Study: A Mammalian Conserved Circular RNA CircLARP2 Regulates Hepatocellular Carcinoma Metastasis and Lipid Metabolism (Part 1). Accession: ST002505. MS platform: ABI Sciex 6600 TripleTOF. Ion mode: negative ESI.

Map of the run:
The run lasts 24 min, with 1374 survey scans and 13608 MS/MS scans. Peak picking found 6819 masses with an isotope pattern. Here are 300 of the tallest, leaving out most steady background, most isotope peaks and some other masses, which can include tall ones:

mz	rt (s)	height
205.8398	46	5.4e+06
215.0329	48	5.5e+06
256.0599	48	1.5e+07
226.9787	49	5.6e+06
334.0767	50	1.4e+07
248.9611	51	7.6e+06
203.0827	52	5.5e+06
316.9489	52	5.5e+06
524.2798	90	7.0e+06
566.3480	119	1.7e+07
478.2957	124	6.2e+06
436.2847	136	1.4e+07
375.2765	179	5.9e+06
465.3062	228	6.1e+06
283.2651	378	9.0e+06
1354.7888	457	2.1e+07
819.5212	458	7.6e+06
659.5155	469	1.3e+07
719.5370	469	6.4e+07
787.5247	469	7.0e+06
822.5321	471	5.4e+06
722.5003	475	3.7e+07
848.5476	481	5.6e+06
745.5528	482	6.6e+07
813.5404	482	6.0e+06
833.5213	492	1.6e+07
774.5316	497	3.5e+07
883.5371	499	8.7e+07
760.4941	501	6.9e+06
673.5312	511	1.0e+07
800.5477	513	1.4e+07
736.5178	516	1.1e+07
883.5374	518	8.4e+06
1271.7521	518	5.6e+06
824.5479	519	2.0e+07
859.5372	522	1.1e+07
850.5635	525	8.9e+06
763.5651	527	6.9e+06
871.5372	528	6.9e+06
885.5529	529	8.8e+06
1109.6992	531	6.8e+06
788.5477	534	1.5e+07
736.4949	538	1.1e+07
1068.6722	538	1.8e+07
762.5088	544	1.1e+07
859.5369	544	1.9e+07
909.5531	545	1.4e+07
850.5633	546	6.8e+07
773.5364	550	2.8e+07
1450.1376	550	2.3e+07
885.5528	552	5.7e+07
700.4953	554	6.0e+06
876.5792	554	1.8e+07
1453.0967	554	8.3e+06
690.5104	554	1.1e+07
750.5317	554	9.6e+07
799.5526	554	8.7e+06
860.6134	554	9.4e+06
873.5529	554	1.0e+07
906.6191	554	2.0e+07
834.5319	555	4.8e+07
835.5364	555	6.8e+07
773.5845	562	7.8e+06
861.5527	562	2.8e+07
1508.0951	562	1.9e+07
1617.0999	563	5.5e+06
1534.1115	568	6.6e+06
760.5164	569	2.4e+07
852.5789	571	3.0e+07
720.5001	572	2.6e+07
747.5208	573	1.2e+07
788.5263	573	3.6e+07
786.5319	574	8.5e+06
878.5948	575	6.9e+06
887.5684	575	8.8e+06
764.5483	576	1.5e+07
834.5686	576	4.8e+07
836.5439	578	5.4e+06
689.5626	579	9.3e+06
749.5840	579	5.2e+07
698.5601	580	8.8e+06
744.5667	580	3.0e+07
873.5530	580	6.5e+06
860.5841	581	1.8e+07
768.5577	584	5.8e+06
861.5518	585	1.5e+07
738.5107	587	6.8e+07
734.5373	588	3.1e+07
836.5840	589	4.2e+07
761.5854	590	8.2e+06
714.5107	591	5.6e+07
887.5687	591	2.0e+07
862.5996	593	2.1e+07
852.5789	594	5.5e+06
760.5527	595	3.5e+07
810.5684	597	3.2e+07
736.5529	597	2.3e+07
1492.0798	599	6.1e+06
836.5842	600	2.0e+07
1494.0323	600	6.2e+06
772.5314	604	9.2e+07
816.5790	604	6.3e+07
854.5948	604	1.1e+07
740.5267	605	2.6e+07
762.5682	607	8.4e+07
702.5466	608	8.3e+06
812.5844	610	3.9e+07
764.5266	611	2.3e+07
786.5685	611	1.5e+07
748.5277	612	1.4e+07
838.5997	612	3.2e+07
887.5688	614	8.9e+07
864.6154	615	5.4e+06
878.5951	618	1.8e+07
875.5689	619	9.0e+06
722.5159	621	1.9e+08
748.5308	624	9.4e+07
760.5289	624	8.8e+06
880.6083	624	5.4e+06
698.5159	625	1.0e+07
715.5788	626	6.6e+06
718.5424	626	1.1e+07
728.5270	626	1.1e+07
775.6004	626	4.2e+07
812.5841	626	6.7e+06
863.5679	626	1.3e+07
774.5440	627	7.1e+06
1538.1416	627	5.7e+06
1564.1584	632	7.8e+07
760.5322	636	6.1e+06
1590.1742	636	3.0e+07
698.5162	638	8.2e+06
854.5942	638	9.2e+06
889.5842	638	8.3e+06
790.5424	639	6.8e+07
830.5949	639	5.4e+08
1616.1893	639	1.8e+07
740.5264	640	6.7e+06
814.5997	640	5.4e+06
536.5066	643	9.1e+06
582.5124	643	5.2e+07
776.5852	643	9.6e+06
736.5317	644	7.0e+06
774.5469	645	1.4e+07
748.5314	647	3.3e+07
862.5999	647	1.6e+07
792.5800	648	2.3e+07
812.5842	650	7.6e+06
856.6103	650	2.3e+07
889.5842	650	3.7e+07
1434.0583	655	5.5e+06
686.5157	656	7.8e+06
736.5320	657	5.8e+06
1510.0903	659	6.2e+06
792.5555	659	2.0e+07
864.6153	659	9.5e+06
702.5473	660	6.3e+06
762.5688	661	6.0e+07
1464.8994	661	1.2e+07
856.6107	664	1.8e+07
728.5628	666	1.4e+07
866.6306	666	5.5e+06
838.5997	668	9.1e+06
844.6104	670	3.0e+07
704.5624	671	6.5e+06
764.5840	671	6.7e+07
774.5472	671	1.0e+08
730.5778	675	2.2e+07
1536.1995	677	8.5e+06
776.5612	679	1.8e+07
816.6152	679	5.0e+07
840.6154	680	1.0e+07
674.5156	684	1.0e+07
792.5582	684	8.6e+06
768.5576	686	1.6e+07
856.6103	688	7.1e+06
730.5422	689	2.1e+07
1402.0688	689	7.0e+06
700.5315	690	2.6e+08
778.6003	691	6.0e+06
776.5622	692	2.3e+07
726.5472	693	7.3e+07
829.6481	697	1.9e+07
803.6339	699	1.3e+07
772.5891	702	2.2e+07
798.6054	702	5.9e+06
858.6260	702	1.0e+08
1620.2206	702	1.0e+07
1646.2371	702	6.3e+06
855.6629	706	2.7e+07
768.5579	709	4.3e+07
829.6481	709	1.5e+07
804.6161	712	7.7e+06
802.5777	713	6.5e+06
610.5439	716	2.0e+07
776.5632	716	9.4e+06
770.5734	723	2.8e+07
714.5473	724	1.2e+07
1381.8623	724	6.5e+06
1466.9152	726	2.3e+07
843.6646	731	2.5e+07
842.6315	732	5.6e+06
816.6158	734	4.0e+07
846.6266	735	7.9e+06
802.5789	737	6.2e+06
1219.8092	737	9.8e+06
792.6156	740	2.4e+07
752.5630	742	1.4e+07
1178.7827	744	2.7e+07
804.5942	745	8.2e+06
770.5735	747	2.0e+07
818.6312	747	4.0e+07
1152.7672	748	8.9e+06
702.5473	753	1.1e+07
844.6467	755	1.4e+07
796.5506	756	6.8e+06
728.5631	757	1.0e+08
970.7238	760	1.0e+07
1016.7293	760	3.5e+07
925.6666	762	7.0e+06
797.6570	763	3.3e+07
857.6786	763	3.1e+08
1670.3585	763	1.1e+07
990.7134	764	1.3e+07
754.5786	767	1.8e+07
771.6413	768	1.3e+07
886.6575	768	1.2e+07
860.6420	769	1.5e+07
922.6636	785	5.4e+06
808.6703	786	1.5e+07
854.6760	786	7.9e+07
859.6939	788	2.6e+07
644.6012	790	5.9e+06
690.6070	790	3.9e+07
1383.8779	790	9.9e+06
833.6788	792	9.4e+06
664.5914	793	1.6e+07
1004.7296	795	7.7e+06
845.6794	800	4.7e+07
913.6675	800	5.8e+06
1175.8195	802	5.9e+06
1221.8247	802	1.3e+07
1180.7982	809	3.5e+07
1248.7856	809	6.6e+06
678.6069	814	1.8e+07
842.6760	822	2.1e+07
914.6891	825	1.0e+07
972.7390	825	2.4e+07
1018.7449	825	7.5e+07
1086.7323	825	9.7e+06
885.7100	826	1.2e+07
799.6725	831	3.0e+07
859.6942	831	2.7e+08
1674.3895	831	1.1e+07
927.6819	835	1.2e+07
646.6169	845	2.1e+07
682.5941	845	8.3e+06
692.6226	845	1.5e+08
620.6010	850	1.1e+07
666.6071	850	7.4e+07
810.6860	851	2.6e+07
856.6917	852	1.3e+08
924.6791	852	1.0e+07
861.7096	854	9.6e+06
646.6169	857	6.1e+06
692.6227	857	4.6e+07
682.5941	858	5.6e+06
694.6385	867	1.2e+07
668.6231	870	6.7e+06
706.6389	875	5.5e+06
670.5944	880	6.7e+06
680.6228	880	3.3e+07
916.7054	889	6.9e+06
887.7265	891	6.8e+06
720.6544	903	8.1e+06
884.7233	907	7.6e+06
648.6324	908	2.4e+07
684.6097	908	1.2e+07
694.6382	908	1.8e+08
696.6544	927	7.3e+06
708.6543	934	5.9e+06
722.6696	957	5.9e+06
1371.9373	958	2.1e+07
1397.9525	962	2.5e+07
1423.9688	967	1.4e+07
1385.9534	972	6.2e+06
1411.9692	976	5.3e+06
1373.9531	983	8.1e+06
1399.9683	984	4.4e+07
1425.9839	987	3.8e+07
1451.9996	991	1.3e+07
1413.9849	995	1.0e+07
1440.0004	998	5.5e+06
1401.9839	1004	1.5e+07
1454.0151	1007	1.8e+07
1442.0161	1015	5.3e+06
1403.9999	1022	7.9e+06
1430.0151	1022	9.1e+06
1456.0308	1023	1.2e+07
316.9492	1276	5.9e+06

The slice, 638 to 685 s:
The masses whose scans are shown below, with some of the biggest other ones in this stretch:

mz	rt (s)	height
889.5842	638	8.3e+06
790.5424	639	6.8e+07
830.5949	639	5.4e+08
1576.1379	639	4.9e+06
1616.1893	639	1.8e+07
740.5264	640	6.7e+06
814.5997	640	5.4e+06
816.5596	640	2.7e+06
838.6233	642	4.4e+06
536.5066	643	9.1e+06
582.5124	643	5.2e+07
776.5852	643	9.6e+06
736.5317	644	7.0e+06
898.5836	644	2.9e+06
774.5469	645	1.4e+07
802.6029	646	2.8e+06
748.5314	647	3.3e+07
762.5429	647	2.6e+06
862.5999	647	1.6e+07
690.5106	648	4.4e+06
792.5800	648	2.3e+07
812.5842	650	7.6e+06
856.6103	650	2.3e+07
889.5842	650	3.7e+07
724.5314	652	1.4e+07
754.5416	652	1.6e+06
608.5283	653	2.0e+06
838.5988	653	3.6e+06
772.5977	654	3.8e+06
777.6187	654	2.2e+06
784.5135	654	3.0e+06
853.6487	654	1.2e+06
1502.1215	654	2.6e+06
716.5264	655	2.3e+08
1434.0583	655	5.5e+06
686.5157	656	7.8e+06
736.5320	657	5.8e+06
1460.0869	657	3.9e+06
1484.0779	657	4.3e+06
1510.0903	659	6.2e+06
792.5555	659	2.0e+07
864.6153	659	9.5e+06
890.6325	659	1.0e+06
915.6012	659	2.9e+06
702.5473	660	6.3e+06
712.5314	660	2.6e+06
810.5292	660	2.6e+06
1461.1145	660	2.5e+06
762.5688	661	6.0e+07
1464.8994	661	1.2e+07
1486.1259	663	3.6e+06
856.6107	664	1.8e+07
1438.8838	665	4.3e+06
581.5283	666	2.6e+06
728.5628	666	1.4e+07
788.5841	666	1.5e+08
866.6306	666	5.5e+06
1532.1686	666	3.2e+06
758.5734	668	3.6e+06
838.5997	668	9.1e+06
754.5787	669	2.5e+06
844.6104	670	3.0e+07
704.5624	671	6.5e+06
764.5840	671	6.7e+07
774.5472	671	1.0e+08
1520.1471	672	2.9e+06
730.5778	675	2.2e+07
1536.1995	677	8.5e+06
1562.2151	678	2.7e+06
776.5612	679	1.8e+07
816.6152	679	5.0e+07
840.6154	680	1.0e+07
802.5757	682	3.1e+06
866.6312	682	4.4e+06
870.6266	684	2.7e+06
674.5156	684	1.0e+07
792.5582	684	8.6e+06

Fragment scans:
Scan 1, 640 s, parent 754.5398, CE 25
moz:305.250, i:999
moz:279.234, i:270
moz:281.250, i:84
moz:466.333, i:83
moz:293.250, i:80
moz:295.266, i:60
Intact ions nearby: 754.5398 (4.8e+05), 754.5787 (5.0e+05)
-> C42H77NO8P-; most likely C42H78NO8P as [M-H]-. No structure assigned. Estimated probability 0.97. Likely class: Glycerophospholipids.
Assigned peaks:
- 305.250 C20H33O2-
- 295.266 C19H35O2-
- 293.250 C19H33O2-
- 281.250 C18H33O2-
- 279.234 C18H31O2-

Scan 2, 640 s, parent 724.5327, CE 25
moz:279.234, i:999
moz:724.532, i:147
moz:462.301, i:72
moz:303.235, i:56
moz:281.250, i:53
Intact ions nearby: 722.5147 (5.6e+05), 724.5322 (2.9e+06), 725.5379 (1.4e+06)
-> C41H75NO7P-; most likely C41H76NO7P as [M-H]-. No structure assigned. Estimated probability 0.99. Likely class: Glycerophospholipids.
Assigned peaks:
- 724.532 precursor
- 462.301 C23H45NO6P-
- 303.235 C20H31O2-
- 281.250 C18H33O2-
- 279.234 C18H31O2-

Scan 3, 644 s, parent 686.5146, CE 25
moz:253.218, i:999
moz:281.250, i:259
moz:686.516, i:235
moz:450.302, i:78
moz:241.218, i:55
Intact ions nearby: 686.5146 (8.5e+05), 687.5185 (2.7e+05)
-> C38H73NO7P-; most likely C38H74NO7P as [M-H]-. No structure assigned. Estimated probability 0.98. Likely class: Glycerophospholipids.
Assigned peaks:
- 686.516 precursor
- 281.250 C18H33O2-
- 253.218 C16H29O2-
- 241.218 C15H29O2-

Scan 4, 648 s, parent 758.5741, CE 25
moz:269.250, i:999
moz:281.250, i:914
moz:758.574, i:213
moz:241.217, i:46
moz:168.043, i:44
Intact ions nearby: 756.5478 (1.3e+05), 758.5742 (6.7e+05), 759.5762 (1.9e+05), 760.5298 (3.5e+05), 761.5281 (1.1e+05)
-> Composition C42H81NO8P-; not identified further. Estimated probability 1.00. Likely class: Glycerophospholipids.
Assigned peaks:
- 758.574 precursor
- 281.250 C18H33O2-
- 269.250 C17H33O2-
- 241.217 C15H29O2-
- 168.043 C4H11NO4P-

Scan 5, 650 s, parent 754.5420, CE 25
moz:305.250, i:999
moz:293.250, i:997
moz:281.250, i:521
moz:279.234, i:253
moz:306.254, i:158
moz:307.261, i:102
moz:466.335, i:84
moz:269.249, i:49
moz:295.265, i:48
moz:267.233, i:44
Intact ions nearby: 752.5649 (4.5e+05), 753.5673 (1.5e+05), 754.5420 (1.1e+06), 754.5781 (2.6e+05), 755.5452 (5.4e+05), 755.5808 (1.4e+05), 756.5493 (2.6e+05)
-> Lipid: PE 18:1_19:2 (C42H78NO8P, [M-H]-).
Assigned peaks:
- 305.250 C20H33O2-
- 295.265 C19H35O2-
- 293.250 C19H33O2-
- 281.250 C18H33O2-
- 279.234 C18H31O2-
- 269.249 C17H33O2-

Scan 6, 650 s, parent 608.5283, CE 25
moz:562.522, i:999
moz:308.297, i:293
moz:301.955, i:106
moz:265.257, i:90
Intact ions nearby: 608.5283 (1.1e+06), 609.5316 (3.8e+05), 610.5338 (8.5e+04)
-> Composition C37H70NO5-; not identified further. Estimated probability 0.99.
Assigned peaks:
- 562.522 C36H68NO3- (loss of CH2O2)
- 308.297 C20H38NO-

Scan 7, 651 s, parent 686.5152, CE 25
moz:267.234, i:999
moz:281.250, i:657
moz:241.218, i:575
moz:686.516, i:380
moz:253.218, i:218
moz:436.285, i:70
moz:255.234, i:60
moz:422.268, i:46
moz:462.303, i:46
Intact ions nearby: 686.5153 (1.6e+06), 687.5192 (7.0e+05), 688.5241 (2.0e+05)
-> C38H73NO7P-; most likely C38H74NO7P as [M-H]-. No structure assigned. Estimated probability 0.97. Likely class: Glycerophospholipids.
Assigned peaks:
- 686.516 precursor
- 436.285 C21H43NO6P-
- 422.268 C20H41NO6P-
- 281.250 C18H33O2-
- 267.234 C17H31O2-
- 255.234 C16H31O2-
- 253.218 C16H29O2-
- 241.218 C15H29O2-

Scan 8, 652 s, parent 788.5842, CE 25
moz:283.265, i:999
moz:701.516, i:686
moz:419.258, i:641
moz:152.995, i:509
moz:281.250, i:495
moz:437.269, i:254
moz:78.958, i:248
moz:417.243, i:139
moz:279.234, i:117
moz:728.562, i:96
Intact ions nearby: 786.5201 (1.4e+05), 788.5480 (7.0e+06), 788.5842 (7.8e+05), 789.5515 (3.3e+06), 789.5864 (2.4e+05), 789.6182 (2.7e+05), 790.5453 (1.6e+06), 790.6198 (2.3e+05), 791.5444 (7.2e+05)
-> C43H83NO9P-; most likely C43H84NO9P as [M-H]-. No structure assigned. Estimated probability 0.82. Likely class: Glycerophospholipids. The spectrum may be mixed.
Assigned peaks:
- 728.562 C41H79NO7P- (loss of C2H4O2)
- 701.516 C39H74O8P- (loss of C4H9NO)
- 437.269 C21H42O7P-
- 419.258 C21H40O6P-
- 417.243 C21H38O6P-
- 283.265 C18H35O2-
- 281.250 C18H33O2-
- 279.234 C18H31O2-
- 152.995 C3H6O5P-

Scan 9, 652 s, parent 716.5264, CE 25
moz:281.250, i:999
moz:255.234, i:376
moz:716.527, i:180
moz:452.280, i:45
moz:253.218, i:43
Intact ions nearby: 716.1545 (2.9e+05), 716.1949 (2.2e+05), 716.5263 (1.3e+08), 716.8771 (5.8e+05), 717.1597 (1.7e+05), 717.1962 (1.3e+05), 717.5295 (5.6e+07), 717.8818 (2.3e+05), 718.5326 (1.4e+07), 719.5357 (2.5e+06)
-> Lipid: PE 16:0_18:1 (C39H76NO8P, [M-H]-).
Assigned peaks:
- 716.527 precursor
- 452.280 C21H43NO7P-
- 281.250 C18H33O2-
- 255.234 C16H31O2-
- 253.218 C16H29O2-

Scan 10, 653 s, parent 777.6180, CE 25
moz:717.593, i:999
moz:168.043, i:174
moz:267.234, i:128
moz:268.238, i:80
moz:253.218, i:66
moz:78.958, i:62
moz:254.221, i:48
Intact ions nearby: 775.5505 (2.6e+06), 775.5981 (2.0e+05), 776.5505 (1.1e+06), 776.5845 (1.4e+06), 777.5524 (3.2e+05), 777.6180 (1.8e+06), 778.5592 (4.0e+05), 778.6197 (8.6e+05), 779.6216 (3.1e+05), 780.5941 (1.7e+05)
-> Lipid: SM 36:0;O2 (C41H85N2O6P, [M+HCOO]-).
Assigned peaks:
- 717.593 C40H82N2O6P- (loss of C2H4O2)
- 267.234 C17H31O2-
- 253.218 C16H29O2-
- 168.043 C4H11NO4P-

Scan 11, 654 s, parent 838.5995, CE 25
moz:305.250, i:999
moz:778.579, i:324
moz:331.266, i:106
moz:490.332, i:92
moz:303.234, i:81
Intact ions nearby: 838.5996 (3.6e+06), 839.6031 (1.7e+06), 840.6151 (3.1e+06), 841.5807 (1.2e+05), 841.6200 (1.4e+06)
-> C47H85NO9P-; most likely C46H84NO7P as [M+HCOO]-. No structure assigned. Estimated probability 0.97. Likely class: Glycerophospholipids.
Assigned peaks:
- 778.579 C45H81NO7P- (loss of C2H4O2)
- 490.332 C25H49NO6P-
- 331.266 C22H35O2-
- 305.250 C20H33O2-
- 303.234 C20H31O2-

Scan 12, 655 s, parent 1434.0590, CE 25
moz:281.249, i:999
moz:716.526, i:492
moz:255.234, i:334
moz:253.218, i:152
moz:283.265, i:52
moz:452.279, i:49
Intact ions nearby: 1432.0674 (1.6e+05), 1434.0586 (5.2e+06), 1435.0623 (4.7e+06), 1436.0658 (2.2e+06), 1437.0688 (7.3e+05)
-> Appears at about the same time as scan 9, and the two masses fit one molecule, C39H76NO8P, as [M-H]- there and [2M-H]- here. That would make the ion C78H151N2O16P2-.
Assigned peaks:
- 452.279 C21H43NO7P-
- 283.265 C18H35O2-
- 281.249 C18H33O2-
- 255.234 C16H31O2-
- 253.218 C16H29O2-

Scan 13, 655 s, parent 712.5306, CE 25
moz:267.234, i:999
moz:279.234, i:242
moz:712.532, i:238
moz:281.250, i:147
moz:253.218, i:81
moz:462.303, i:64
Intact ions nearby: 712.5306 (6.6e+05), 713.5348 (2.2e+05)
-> Ion formula probably C40H75NO7P-.
Assigned peaks:
- 712.532 precursor
- 281.250 C18H33O2-
- 279.234 C18H31O2-
- 267.234 C17H31O2-
- 253.218 C16H29O2-

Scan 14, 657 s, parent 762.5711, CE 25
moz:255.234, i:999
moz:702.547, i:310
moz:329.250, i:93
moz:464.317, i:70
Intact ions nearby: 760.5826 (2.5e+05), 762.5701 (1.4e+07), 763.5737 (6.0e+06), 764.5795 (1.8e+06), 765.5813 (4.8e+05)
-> C41H81NO9P-; most likely C40H80NO7P as [M+HCOO]-. No structure assigned. Estimated probability 0.90. Likely class: Glycerophospholipids.
Assigned peaks:
- 702.547 C39H77NO7P- (loss of C2H4O2)
- 464.317 C23H47NO6P-
- 329.250 C22H33O2-
- 255.234 C16H31O2-

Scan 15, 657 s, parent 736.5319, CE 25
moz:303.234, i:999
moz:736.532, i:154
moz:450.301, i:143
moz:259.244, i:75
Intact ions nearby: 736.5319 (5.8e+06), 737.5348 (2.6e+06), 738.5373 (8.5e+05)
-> Ion formula probably C42H75NO7P-.
Assigned peaks:
- 736.532 precursor
- 450.301 C22H45NO6P-
- 303.234 C20H31O2-
- 259.244 C19H31-

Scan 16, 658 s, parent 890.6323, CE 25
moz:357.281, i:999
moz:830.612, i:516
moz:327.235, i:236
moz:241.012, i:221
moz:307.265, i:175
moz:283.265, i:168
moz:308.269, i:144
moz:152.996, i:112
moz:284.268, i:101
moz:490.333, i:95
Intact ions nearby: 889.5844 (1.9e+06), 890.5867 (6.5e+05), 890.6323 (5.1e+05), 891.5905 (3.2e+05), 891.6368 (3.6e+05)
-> Lipid PC O-42:7 (C50H88NO7P, [M+HCOO]-); chains and positions are not fixed. Estimated probability 0.95.
Assigned peaks:
- 490.333 C25H49NO6P-
- 357.281 C24H37O2-
- 307.265 C20H35O2-
- 283.265 C18H35O2-
- 241.012 C6H10O8P-
- 152.996 C3H6O5P-

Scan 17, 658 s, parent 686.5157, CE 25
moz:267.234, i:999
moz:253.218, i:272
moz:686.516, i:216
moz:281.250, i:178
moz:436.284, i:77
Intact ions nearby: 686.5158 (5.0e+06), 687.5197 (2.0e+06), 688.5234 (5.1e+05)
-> C38H73NO7P-; most likely C38H74NO7P as [M-H]-. No structure assigned. Estimated probability 0.99. Likely class: Glycerophospholipids.
Assigned peaks:
- 686.516 precursor
- 436.284 C21H43NO6P-
- 281.250 C18H33O2-
- 267.234 C17H31O2-
- 253.218 C16H29O2-

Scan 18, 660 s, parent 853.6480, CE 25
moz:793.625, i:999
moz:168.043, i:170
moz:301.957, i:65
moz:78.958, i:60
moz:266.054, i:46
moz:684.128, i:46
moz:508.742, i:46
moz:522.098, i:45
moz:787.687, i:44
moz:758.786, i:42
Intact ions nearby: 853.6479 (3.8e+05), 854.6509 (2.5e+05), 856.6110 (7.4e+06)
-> Ion formula probably C48H90N2O8P-. Estimated probability 0.60.
Assigned peaks:
- 793.625 C46H86N2O6P- (loss of C2H4O2)
- 168.043 C4H11NO4P-
- 78.958 O3P-

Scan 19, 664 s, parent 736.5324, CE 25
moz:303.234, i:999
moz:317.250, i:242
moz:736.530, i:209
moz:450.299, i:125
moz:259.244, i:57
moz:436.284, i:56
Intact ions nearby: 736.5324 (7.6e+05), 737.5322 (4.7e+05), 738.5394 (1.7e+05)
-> Ion formula probably C42H75NO7P-.
Assigned peaks:
- 736.530 precursor
- 450.299 C22H45NO6P-
- 436.284 C21H43NO6P-
- 317.250 C21H33O2-
- 303.234 C20H31O2-
- 259.244 C19H31-

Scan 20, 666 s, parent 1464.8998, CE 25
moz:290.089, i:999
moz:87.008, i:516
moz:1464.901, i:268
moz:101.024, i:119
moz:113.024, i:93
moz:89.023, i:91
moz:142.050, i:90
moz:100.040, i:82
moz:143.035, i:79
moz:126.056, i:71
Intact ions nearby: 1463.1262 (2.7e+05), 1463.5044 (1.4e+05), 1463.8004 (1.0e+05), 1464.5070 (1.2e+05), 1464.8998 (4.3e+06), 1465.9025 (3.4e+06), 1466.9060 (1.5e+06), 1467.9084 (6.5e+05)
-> C73H130N3O26-; most likely C73H131N3O26 as [M-H]-. No structure assigned. Estimated probability 0.75.
Assigned peaks:
- 1464.901 precursor
- 290.089 C11H16NO8-
- 143.035 C6H7O4-
- 126.056 C6H8NO2-

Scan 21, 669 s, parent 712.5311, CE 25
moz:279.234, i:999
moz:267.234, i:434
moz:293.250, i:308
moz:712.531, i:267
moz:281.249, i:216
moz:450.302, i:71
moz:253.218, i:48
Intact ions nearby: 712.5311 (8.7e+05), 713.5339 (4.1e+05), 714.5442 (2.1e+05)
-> Ion formula probably C40H75NO7P-.
Assigned peaks:
- 712.531 precursor
- 293.250 C19H33O2-
- 281.249 C18H33O2-
- 279.234 C18H31O2-
- 267.234 C17H31O2-
- 253.218 C16H29O2-

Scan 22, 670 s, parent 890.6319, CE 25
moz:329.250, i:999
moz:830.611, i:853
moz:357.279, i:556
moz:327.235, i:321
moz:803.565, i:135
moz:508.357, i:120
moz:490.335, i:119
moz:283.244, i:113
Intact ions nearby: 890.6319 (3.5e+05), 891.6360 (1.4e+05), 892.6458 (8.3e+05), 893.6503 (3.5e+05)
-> C51H89NO9P-; most likely C50H88NO7P as [M+HCOO]-. No structure assigned. Estimated probability 0.87. Likely class: Glycerophospholipids. A better scan would help confirm this.
Assigned peaks:
- 830.611 C49H85NO7P- (loss of C2H4O2)
- 803.565 C50H78NO5P-•
- 508.357 C29H51NO4P-
- 329.250 C22H33O2-
- 327.235 C22H31O2-
- 283.244 C21H31-

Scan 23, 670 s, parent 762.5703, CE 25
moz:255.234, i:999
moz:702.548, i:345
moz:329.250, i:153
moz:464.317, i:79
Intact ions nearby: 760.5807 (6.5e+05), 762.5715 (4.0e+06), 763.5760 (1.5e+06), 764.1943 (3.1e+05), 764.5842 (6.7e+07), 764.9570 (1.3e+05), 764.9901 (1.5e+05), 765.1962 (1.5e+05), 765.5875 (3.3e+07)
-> C41H81NO9P-; most likely C40H80NO7P as [M+HCOO]-. No structure assigned. Estimated probability 0.90. Likely class: Glycerophospholipids.
Assigned peaks:
- 702.548 C39H77NO7P- (loss of C2H4O2)
- 464.317 C23H47NO6P-
- 329.250 C22H33O2-
- 255.234 C16H31O2-

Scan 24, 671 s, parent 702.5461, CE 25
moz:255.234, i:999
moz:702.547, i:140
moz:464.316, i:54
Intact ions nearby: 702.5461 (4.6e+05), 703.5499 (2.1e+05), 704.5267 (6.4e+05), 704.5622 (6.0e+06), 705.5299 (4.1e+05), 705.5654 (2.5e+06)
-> This mass peaks at the same time as that of scan 14, whose fragments include this mass, so it may be a piece broken off in the ion source. Without that clue: C39H77NO7P-; most likely C39H78NO7P as [M-H]-. No structure assigned. Estimated probability 0.99. Likely class: Glycerophospholipids.
Assigned peaks:
- 702.547 precursor
- 464.316 C23H47NO6P-
- 255.234 C16H31O2-

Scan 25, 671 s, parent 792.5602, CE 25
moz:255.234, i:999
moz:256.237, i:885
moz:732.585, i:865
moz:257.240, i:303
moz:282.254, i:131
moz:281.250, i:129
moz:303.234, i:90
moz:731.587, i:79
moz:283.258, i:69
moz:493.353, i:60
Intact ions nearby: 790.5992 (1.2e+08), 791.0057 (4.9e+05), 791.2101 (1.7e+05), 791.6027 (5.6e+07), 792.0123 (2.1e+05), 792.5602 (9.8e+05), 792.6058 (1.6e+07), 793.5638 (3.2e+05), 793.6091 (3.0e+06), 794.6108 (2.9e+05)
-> C45H79NO8P-; most likely C45H80NO8P as [M-H]-. No structure assigned. The spectrum may be mixed.

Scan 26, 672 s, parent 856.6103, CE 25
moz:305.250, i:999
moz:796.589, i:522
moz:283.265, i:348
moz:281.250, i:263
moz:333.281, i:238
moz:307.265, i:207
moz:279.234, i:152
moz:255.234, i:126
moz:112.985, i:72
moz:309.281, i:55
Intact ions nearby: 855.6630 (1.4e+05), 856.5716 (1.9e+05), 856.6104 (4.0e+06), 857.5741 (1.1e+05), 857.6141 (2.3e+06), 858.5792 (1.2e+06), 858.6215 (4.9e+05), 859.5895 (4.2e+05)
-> [M+HCOO]- of PC 38:3, C46H86NO8P (rule-based lipid annotation).
Assigned peaks:
- 796.589 C45H83NO8P- (loss of C2H4O2)
- 333.281 C22H37O2-
- 309.281 C20H37O2-
- 307.265 C20H35O2-
- 305.250 C20H33O2-
- 283.265 C18H35O2-
- 281.250 C18H33O2-
- 279.234 C18H31O2-
- 255.234 C16H31O2-

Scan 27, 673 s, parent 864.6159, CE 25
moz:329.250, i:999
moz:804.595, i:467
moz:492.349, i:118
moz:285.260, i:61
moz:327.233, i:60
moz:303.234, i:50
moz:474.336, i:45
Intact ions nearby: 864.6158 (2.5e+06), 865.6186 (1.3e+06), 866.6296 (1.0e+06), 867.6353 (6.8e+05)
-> C49H87NO9P-; most likely C48H86NO7P as [M+HCOO]-. No structure assigned. Estimated probability 0.97. Likely class: Glycerophospholipids.
Assigned peaks:
- 804.595 C47H83NO7P- (loss of C2H4O2)
- 492.349 C25H51NO6P-
- 474.336 C25H49NO5P-
- 329.250 C22H33O2-
- 327.233 C22H31O2-
- 303.234 C20H31O2-
- 285.260 C21H33-

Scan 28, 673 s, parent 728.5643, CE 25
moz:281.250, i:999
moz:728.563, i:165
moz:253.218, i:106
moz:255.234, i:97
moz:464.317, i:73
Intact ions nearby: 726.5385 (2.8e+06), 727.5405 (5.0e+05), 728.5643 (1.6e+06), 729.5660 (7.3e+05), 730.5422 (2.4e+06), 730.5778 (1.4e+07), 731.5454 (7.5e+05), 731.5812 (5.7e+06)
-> Ion formula probably C41H79NO7P-. Estimated probability 0.66. Likely class: Glycerophospholipids.
Assigned peaks:
- 728.563 precursor
- 464.317 C23H47NO6P-
- 281.250 C18H33O2-
- 255.234 C16H31O2-
- 253.218 C16H29O2-

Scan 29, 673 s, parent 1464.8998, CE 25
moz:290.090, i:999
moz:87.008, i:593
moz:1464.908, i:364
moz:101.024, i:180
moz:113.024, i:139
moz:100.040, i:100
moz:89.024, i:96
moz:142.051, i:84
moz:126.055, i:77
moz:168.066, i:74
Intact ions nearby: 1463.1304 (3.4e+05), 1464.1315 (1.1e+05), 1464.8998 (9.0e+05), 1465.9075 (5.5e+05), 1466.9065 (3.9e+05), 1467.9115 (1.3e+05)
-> C73H130N3O26-; most likely C73H131N3O26 as [M-H]-. No structure assigned. Estimated probability 0.73.
Assigned peaks:
- 1464.908 precursor
- 290.090 C11H16NO8-
- 142.051 C6H8NO3-
- 126.055 C6H8NO2-
- 113.024 C3H3N3O2-•
- 101.024 C4H5O3-
- 100.040 C4H6NO2-
- 89.024 C3H5O3-

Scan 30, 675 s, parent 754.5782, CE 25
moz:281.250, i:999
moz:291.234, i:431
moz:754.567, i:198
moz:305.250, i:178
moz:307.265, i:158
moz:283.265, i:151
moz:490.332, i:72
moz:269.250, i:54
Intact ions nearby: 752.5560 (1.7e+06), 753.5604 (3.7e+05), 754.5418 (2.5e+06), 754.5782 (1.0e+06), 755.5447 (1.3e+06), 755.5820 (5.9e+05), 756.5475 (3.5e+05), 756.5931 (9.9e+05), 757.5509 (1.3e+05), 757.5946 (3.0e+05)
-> C43H81NO7P-; most likely C43H82NO7P as [M-H]-. No structure assigned. Estimated probability 0.89. Likely class: Glycerophospholipids. The spectrum may be mixed.
Assigned peaks:
- 490.332 C25H49NO6P-
- 307.265 C20H35O2-
- 305.250 C20H33O2-
- 291.234 C19H31O2-
- 283.265 C18H35O2-
- 281.250 C18H33O2-
- 269.250 C17H33O2-

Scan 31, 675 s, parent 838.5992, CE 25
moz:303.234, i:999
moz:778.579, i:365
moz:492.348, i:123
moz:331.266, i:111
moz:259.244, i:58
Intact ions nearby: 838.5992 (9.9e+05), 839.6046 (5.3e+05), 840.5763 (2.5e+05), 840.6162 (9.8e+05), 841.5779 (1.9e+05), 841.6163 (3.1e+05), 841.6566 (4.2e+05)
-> C47H85NO9P-; most likely C46H84NO7P as [M+HCOO]-. No structure assigned. Estimated probability 0.92. Likely class: Glycerophospholipids.
Assigned peaks:
- 778.579 C45H81NO7P- (loss of C2H4O2)
- 492.348 C25H51NO6P-
- 331.266 C22H35O2-
- 303.234 C20H31O2-
- 259.244 C19H31-

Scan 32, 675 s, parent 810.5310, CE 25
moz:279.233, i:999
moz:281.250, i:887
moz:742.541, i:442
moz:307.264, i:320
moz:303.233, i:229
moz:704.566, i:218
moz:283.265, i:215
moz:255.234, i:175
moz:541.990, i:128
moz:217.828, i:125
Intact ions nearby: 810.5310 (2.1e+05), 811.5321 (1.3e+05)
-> C44H77NO10P-; most likely C43H76NO8P as [M+HCOO]-. No structure assigned. Estimated probability 0.89. Likely class: Glycerophospholipids. A better scan would help confirm this.
Assigned peaks:
- 303.233 C20H31O2-
- 283.265 C18H35O2-
- 281.250 C18H33O2-
- 279.233 C18H31O2-
- 255.234 C16H31O2-

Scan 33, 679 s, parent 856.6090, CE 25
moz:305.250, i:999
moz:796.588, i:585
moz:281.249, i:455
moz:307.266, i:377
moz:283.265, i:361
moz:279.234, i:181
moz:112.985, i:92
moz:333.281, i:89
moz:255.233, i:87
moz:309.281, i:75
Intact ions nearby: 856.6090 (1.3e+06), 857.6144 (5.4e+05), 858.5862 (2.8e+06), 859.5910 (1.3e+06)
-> Lipid: PC 38:3 (C46H86NO8P, [M+HCOO]-).
Assigned peaks:
- 796.588 C45H83NO8P- (loss of C2H4O2)
- 333.281 C22H37O2-
- 309.281 C20H37O2-
- 307.266 C20H35O2-
- 305.250 C20H33O2-
- 283.265 C18H35O2-
- 281.249 C18H33O2-
- 279.234 C18H31O2-
- 255.233 C16H31O2-

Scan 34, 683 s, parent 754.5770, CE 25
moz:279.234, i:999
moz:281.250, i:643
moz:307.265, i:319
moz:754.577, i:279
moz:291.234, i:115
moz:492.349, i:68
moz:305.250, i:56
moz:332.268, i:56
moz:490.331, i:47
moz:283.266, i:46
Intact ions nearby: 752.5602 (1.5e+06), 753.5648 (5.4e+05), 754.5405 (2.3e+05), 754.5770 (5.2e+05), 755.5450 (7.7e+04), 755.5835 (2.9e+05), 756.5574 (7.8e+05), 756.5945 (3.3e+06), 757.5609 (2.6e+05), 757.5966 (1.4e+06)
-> Composition C43H81NO7P-; not identified further. Estimated probability 0.99. Likely class: Glycerophospholipids.
Assigned peaks:
- 754.577 precursor
- 492.349 C25H51NO6P-
- 490.331 C25H49NO6P-
- 307.265 C20H35O2-
- 305.250 C20H33O2-
- 291.234 C19H31O2-
- 283.266 C18H35O2-
- 281.250 C18H33O2-
- 279.234 C18H31O2-

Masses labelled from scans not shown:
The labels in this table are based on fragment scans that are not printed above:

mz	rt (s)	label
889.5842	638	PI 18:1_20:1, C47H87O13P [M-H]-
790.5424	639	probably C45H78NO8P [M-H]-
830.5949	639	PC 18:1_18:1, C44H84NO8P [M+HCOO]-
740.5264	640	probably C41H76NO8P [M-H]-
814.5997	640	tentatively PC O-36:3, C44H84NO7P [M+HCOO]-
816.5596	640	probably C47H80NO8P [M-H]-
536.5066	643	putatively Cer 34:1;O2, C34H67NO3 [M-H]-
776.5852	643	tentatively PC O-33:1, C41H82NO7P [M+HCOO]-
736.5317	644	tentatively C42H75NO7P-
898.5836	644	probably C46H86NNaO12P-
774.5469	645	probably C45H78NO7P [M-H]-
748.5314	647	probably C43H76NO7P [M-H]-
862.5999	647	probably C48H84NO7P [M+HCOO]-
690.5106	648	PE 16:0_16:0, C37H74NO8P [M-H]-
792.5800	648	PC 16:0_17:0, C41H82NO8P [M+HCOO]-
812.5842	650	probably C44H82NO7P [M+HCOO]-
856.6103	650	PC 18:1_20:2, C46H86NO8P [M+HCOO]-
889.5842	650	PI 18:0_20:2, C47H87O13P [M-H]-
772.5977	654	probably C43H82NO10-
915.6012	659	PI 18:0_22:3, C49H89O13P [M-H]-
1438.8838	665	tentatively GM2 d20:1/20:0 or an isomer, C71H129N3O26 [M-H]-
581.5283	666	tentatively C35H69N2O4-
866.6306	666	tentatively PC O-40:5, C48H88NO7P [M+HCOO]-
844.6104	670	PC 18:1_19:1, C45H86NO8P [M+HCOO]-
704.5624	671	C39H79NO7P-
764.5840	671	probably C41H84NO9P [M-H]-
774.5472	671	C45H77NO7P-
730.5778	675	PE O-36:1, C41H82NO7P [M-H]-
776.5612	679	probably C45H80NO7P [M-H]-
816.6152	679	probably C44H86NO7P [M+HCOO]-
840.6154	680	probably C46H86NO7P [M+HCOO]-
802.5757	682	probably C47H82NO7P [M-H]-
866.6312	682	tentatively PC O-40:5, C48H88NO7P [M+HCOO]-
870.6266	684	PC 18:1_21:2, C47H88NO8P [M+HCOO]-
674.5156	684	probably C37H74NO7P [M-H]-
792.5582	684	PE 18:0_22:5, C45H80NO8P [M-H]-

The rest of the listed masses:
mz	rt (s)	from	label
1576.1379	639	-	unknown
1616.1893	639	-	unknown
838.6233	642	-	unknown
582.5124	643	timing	probably [M+HCOO]- of the molecule that gives 536.5066 (putatively Cer 34:1;O2)
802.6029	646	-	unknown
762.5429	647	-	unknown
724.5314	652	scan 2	probably C41H76NO7P [M-H]-
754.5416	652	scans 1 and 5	PE 18:1_19:2, C42H78NO8P [M-H]-
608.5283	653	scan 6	C37H70NO5-
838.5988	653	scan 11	probably C46H84NO7P [M+HCOO]-
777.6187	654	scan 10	SM 36:0;O2, C41H85N2O6P [M+HCOO]-
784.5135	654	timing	probably [M-H+HCOONa]- of the molecule that gives 716.5264 (PE 16:0_18:1)
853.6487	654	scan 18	tentatively C48H90N2O8P-
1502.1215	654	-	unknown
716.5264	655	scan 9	PE 16:0_18:1, C39H76NO8P [M-H]-
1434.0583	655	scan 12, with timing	probably [2M-H]- of the molecule that gives 716.5264 (PE 16:0_18:1)
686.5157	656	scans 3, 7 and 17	probably C38H74NO7P [M-H]-
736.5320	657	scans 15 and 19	tentatively C42H75NO7P-
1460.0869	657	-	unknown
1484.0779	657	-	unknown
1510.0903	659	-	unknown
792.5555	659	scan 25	probably C45H80NO8P [M-H]- (the spectrum may be mixed)
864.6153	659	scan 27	probably C48H86NO7P [M+HCOO]-
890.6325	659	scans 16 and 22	PC O-42:7, C50H88NO7P [M+HCOO]-
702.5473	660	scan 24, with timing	C39H77NO7P-, probably an in-source fragment of the molecule that gives 762.5688 (C40H80NO7P)
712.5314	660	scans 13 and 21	tentatively C40H75NO7P-
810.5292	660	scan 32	probably C43H76NO8P [M+HCOO]-
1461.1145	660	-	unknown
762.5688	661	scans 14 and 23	probably C40H80NO7P [M+HCOO]-
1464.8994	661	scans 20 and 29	probably C73H131N3O26 [M-H]-
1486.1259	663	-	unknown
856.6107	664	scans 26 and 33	PC 38:3, C46H86NO8P [M+HCOO]-
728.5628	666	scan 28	tentatively C41H79NO7P-
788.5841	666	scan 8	probably C43H84NO9P [M-H]- (the spectrum may be mixed)
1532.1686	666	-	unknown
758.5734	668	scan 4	C42H81NO8P-
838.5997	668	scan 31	probably C46H84NO7P [M+HCOO]-
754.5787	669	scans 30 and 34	probably C43H82NO7P [M-H]- (the spectrum may be mixed)
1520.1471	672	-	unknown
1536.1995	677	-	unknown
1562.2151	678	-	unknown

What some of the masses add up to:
- At 643 s, 2 masses probably come from one molecule, putatively Cer 34:1;O2 (C34H67NO3): 536.5066 [M-H]- and 582.5124 [M+HCOO]-.
- At 655 s, 3 masses probably come from one molecule, PE 16:0_18:1 (C39H76NO8P): 716.5264 [M-H]-, 784.5135 [M-H+HCOONa]- and 1434.0583 [2M-H]-.
- At 661 s, 2 masses probably come from one molecule, C40H80NO7P: 762.5688 [M+HCOO]- and 702.5473 fragment.